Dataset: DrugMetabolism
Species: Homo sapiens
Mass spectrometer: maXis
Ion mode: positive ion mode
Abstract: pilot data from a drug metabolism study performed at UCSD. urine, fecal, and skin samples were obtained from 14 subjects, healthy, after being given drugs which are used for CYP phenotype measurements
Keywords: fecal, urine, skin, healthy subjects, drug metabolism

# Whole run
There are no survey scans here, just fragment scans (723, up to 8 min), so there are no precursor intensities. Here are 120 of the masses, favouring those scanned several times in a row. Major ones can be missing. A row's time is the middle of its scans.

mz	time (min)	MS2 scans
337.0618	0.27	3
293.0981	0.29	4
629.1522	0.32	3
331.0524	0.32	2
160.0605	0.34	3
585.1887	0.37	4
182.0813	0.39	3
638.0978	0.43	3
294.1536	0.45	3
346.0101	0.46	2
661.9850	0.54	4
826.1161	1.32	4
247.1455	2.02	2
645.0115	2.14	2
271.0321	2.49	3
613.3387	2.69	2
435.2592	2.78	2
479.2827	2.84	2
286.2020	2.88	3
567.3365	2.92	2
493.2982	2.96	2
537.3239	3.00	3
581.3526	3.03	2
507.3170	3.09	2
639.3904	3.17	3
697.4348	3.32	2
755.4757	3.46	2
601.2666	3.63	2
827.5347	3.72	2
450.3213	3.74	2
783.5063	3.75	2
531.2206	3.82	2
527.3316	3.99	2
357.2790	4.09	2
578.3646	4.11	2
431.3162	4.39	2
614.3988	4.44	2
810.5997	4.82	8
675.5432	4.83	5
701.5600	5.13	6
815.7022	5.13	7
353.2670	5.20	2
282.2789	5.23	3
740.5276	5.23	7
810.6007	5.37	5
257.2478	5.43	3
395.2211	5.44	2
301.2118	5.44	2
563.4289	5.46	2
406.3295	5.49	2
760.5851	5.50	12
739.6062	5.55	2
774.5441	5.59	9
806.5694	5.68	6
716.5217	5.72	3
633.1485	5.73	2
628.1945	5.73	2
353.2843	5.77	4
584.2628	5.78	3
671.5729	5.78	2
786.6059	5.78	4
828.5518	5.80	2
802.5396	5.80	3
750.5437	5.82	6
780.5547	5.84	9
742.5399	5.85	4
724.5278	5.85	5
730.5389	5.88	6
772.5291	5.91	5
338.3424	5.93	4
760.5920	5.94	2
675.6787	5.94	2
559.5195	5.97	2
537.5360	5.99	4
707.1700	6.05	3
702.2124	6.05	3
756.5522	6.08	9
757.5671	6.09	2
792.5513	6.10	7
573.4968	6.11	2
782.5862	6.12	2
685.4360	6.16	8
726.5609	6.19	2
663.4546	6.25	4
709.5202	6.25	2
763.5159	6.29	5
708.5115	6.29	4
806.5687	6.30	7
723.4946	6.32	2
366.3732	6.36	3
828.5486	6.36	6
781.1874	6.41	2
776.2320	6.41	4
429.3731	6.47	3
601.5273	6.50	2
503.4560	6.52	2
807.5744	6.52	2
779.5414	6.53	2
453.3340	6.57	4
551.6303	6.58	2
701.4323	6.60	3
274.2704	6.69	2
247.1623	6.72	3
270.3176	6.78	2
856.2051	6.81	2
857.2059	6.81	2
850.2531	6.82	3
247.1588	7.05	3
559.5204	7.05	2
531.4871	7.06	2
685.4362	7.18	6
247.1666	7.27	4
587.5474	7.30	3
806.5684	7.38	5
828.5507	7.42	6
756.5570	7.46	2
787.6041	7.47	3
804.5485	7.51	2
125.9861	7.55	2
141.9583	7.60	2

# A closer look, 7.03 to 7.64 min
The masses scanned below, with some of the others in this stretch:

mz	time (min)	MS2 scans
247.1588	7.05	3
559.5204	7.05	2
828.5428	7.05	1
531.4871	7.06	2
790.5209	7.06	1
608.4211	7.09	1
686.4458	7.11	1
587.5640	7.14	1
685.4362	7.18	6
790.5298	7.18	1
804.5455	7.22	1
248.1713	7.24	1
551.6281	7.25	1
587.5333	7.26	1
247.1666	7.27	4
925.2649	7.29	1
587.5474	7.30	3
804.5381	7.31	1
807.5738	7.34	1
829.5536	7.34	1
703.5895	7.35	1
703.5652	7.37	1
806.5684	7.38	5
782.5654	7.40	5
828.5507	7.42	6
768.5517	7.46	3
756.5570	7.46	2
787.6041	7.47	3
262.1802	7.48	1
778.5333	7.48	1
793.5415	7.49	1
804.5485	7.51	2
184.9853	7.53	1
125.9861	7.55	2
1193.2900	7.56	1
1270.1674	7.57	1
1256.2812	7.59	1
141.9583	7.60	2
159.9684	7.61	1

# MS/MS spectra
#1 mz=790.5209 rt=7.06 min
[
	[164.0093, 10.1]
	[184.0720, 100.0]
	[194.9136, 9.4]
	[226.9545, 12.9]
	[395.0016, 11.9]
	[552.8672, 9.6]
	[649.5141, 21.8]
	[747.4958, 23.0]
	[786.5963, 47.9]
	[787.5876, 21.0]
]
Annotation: Tentative composition C41H77NO11P+.
Assigned peaks: 649.5141 C36H74O7P+ (C5H3NO4 lost); 184.0720 C5H15NO4P+; 164.0093 C4H7NO4P+

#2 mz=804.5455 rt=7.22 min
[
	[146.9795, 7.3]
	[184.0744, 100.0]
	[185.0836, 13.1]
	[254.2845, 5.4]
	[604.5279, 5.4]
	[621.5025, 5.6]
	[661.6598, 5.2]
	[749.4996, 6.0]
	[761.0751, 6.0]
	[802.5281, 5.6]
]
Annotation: Probably PC 38:7, C46H78NO8P, as [M+H]+. A better scan would help confirm this.
Assigned peaks: 604.5279 C38H70NO4+; 254.2845 C17H36N+

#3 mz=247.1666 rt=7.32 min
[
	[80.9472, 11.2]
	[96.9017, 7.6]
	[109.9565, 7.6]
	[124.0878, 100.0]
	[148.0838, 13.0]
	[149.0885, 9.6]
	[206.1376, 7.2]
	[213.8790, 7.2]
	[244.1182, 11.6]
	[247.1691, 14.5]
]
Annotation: Tentative composition C12H19N6+. A better scan would help confirm this.
Assigned peaks: 206.1376 C10H16N5+ (C2H3N lost); 124.0878 C6H10N3+ (C6H9N3 lost)

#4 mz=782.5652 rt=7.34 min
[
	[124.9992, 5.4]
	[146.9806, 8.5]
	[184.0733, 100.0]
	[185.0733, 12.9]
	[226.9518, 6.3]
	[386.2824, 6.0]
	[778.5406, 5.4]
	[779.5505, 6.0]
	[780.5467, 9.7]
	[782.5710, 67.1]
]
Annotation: Tentative composition C42H82NNaO8P+.
Assigned peaks: 782.5710 C42H82NNaO8P+ (precursor); 146.9806 C2H5NaO4P+

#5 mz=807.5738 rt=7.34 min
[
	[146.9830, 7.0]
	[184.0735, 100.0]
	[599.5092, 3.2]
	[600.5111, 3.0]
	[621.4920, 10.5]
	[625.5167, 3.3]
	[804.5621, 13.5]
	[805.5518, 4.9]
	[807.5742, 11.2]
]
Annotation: Probably PC 38:6, C46H80NO8P, as [M+H]+. What was isolated is the M+1 isotope of that ion.

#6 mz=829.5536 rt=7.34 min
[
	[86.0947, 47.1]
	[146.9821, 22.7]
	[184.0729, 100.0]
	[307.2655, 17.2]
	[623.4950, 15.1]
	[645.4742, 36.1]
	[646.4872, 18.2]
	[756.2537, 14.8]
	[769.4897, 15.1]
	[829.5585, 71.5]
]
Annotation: Low-mass fragments fit 86.0947 C5H12N+.

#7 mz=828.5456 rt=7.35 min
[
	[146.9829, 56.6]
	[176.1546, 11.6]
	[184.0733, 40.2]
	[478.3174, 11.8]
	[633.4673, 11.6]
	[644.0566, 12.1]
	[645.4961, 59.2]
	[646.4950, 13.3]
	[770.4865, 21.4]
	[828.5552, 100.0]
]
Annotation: Tentative composition C46H80NNaO8P+. A better scan would help confirm this.
Assigned peaks: 828.5552 C46H80NNaO8P+ (precursor); 146.9829 C4H4O4P+

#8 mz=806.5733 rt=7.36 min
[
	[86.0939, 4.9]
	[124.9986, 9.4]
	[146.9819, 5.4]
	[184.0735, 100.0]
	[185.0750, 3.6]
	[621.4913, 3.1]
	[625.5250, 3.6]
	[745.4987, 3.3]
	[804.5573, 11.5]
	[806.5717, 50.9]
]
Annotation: Ion C46H81NO8P+, likely [M+H]+ of C46H80NO8P; structure open.
Assigned peaks: 806.5717 C46H81NO8P+ (precursor); 146.9819 C4H4O4P+; 124.9986 C2H6O4P+

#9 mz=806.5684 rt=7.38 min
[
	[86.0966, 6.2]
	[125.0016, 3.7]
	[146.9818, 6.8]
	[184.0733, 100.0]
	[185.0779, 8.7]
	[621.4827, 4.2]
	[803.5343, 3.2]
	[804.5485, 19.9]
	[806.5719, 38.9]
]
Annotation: Ion C46H81NO8P+, likely [M+H]+ of C46H80NO8P; structure open.
Assigned peaks: 806.5719 C46H81NO8P+ (precursor); 146.9818 C4H4O4P+; 86.0966 C5H12N+

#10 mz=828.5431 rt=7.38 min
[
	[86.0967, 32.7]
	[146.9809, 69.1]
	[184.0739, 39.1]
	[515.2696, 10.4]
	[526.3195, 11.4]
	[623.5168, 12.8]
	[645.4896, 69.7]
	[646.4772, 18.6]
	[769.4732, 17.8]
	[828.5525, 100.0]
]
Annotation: Comes out with scan 8, and the two masses fit one molecule, C46H80NO8P, as [M+H]+ there and [M+Na]+ here. The ion is then C46H80NNaO8P+.
Assigned peaks: 828.5525 C46H80NNaO8P+ (precursor); 769.4732 C43H71NaO8P+ (C3H9N lost); 146.9809 C2H5NaO4P+; 86.0967 C5H12N+

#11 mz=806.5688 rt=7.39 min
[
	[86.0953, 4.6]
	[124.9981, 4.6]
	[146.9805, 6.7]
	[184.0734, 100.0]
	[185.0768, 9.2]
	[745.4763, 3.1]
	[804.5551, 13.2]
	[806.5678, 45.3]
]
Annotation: Ion C46H81NO8P+, likely [M+H]+ of C46H80NO8P; structure open.
Assigned peaks: 806.5678 C46H81NO8P+ (precursor); 124.9981 C2H6O4P+; 86.0953 C5H12N+

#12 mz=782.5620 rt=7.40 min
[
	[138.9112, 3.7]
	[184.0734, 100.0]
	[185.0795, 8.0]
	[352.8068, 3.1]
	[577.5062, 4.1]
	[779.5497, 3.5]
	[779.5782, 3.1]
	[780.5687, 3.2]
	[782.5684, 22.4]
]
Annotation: Tentative composition C42H82NNaO8P+. Likely class: Glycerophospholipids.

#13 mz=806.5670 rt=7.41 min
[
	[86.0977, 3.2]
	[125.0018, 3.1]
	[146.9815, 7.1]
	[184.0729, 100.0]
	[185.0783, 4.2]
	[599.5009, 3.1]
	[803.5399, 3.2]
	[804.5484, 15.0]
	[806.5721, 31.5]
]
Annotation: Ion C46H81NO8P+, likely [M+H]+ of C46H80NO8P; structure open.

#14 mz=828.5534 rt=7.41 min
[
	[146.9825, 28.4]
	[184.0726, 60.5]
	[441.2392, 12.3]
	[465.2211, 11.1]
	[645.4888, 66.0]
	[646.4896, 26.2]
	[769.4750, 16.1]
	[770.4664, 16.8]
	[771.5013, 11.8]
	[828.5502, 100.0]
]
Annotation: Comes out with scan 8, and together they fit one molecule, C46H80NO8P, as [M+H]+ there and [M+Na]+ here. So this ion is probably C46H80NNaO8P+.
Assigned peaks: 828.5502 C46H80NNaO8P+ (precursor); 770.4664 C42H70NNaO8P+ (C4H10 lost); 769.4750 C43H71NaO8P+ (C3H9N lost)

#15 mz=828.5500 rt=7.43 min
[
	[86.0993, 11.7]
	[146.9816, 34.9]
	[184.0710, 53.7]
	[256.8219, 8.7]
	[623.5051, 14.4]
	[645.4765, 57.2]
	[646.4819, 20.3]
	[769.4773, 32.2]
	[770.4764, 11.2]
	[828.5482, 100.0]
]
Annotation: Appears at about the same time as scan 8, and together they fit one molecule, C46H80NO8P, as [M+H]+ there and [M+Na]+ here. The ion is then C46H80NNaO8P+.
Assigned peaks: 828.5482 C46H80NNaO8P+ (precursor); 770.4764 C42H70NNaO8P+ (C4H10 lost); 769.4773 C43H71NaO8P+ (C3H9N lost); 146.9816 C2H5NaO4P+

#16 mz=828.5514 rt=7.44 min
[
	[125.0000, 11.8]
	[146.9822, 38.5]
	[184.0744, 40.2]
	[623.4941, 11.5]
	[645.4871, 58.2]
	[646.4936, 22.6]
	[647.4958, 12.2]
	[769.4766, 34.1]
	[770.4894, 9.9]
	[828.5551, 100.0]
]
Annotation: Comes out with scan 8, and together they fit one molecule, C46H80NO8P, as [M+H]+ there and [M+Na]+ here. That would make the ion C46H80NNaO8P+.
Assigned peaks: 828.5551 C46H80NNaO8P+ (precursor); 769.4766 C43H71NaO8P+ (C3H9N lost)

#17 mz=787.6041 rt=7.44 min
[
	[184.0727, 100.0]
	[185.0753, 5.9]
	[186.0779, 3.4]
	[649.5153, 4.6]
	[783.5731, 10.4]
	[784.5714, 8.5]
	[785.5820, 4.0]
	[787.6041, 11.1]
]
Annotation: Tentative composition C44H85NO8P+. What was isolated is the M+1 isotope of that ion.

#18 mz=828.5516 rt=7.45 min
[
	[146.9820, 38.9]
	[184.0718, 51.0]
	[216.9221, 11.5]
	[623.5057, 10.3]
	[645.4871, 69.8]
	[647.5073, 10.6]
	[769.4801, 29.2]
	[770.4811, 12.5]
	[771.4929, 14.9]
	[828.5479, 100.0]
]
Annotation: Comes out with scan 8, and the two masses fit one molecule, C46H80NO8P, as [M+H]+ there and [M+Na]+ here. Probably PC 38:6, C46H80NO8P, as [M+Na]+.
Assigned peaks: 828.5479 C46H80NNaO8P+ (precursor); 771.4929 C43H73NaO8P+ (C3H7N lost); 769.4801 C43H71NaO8P+ (C3H9N lost)

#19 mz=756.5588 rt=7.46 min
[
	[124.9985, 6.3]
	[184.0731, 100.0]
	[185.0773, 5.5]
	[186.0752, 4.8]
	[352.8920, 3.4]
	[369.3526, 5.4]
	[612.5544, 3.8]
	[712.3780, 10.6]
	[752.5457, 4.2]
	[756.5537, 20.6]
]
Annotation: Probably PC 34:3, C42H78NO8P, as [M+H]+.
Assigned peaks: 756.5537 C42H79NO8P+ (precursor); 369.3526 C27H45+; 124.9985 C2H6O4P+

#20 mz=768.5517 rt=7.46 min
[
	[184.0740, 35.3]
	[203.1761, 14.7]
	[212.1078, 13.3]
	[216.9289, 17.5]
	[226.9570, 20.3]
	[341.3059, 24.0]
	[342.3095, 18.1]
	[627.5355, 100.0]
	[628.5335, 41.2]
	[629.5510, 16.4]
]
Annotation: Ion formula C43H79NO8P+; adduct and structure open.
Assigned peaks: 629.5510 C41H73O4+ (C2H6NO4P lost); 627.5355 C41H71O4+ (C2H8NO4P lost); 212.1078 C14H14NO+

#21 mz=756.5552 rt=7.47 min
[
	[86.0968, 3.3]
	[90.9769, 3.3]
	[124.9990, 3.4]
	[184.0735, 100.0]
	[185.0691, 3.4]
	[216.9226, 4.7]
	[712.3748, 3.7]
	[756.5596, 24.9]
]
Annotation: Fragments are those of a phosphatidylcholine. Mass fits PC 34:3, C42H78NO8P, as [M+H]+.

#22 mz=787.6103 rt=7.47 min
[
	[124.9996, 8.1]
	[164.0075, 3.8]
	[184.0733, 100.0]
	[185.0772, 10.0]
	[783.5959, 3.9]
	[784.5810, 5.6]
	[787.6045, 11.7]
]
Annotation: Tentative composition C44H85NO8P+. What was isolated is the M+1 isotope of that ion.

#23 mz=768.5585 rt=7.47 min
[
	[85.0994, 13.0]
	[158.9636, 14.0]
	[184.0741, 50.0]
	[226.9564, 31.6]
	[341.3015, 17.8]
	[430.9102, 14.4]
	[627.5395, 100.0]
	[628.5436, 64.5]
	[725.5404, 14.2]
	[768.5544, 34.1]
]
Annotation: Tentative composition C43H79NO8P+.

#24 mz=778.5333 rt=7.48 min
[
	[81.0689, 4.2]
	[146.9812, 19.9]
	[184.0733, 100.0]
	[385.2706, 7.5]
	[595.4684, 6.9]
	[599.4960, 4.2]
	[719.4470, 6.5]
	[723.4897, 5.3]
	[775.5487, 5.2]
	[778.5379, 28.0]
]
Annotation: Appears at about the same time as scan 19, and the two masses fit one molecule, C42H78NO8P, as [M+H]+ there and [M+Na]+ here. Going by this scan only: Ion C44H77NO8P+, likely [M+H]+ of C44H76NO8P; structure open. Likely class: Glycerophospholipids.
Assigned peaks: 778.5379 C44H77NO8P+ (precursor); 723.4897 C41H72O8P+ (C3H5N lost); 81.0689 C6H9+

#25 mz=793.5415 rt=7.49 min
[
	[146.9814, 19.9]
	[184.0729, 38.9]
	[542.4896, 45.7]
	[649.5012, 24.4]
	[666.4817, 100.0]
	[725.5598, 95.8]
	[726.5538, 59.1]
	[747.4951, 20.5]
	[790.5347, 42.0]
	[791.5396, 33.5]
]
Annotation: Precursor loses C2H6O to 747.4951.

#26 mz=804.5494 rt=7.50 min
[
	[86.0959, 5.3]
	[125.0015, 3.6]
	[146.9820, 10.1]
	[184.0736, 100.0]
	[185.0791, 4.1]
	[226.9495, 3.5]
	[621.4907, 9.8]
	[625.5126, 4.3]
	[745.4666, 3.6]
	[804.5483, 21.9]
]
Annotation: [M+H]+ of PC 38:7, C46H78NO8P.
Assigned peaks: 804.5483 C46H79NO8P+ (precursor); 621.4907 C41H65O4+ (C5H14NO4P lost); 146.9820 C4H4O4P+; 86.0959 C5H12N+

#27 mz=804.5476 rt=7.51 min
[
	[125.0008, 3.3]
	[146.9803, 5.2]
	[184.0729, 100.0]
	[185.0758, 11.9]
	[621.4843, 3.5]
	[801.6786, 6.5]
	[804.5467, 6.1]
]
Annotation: Probably PC 38:7, C46H78NO8P, as [M+H]+.

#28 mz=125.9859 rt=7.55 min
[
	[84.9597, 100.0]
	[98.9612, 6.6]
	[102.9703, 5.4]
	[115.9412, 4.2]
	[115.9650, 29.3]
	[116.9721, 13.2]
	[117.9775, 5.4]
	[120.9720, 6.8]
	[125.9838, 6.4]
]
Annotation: Reads as inorganic or metal-containing ion.

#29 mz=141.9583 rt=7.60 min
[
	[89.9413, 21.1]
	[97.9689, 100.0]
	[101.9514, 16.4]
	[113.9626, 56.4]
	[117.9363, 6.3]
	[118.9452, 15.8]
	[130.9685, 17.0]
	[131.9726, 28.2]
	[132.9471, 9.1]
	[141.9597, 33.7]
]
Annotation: Reads as inorganic or metal-containing ion.

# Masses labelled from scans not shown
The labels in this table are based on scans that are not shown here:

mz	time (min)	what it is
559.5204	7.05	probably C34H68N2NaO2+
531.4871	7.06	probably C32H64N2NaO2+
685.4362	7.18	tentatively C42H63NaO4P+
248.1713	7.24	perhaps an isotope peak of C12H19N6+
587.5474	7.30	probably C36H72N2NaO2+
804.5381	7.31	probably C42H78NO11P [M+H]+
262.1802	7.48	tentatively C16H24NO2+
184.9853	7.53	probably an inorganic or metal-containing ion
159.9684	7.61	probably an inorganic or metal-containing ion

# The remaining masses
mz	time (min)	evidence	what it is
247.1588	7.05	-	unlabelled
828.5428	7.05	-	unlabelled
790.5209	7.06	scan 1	tentatively C41H77NO11P+
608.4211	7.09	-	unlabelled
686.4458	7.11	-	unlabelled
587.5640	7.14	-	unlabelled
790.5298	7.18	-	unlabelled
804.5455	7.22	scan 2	likely PC 38:7, C46H78NO8P [M+H]+
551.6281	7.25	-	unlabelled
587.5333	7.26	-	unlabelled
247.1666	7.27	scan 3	tentatively C12H19N6+
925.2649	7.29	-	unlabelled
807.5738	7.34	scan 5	perhaps an isotope peak of C46H81NO8P+
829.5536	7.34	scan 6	unlabelled
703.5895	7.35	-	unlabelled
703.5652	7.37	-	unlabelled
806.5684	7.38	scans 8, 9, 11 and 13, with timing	probably [M+H]+ of the molecule that gives 828.5507 (likely PC 38:6)
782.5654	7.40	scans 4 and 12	tentatively C42H82NNaO8P+
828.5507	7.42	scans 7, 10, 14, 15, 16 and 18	likely PC 38:6, C46H80NO8P [M+Na]+
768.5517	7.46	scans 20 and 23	C43H79NO8P+
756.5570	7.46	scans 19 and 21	likely PC 34:3, C42H78NO8P [M+H]+
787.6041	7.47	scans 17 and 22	perhaps an isotope peak of C44H85NO8P+
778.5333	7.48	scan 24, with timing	probably C44H76NO8P [M+H]+, though it may just be [M+Na]+ of the molecule that gives 756.5570 (likely PC 34:3)
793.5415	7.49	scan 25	unlabelled
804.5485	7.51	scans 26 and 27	PC 38:7, C46H78NO8P [M+H]+
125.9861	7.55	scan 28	probably an inorganic or metal-containing ion
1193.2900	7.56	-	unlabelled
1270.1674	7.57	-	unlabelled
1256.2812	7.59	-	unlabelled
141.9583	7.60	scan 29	probably an inorganic or metal-containing ion

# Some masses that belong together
- At 7.42 min, 2 masses probably come from one molecule, likely PC 38:6 (C46H80NO8P): 828.5507 [M+Na]+ and 806.5684 [M+H]+.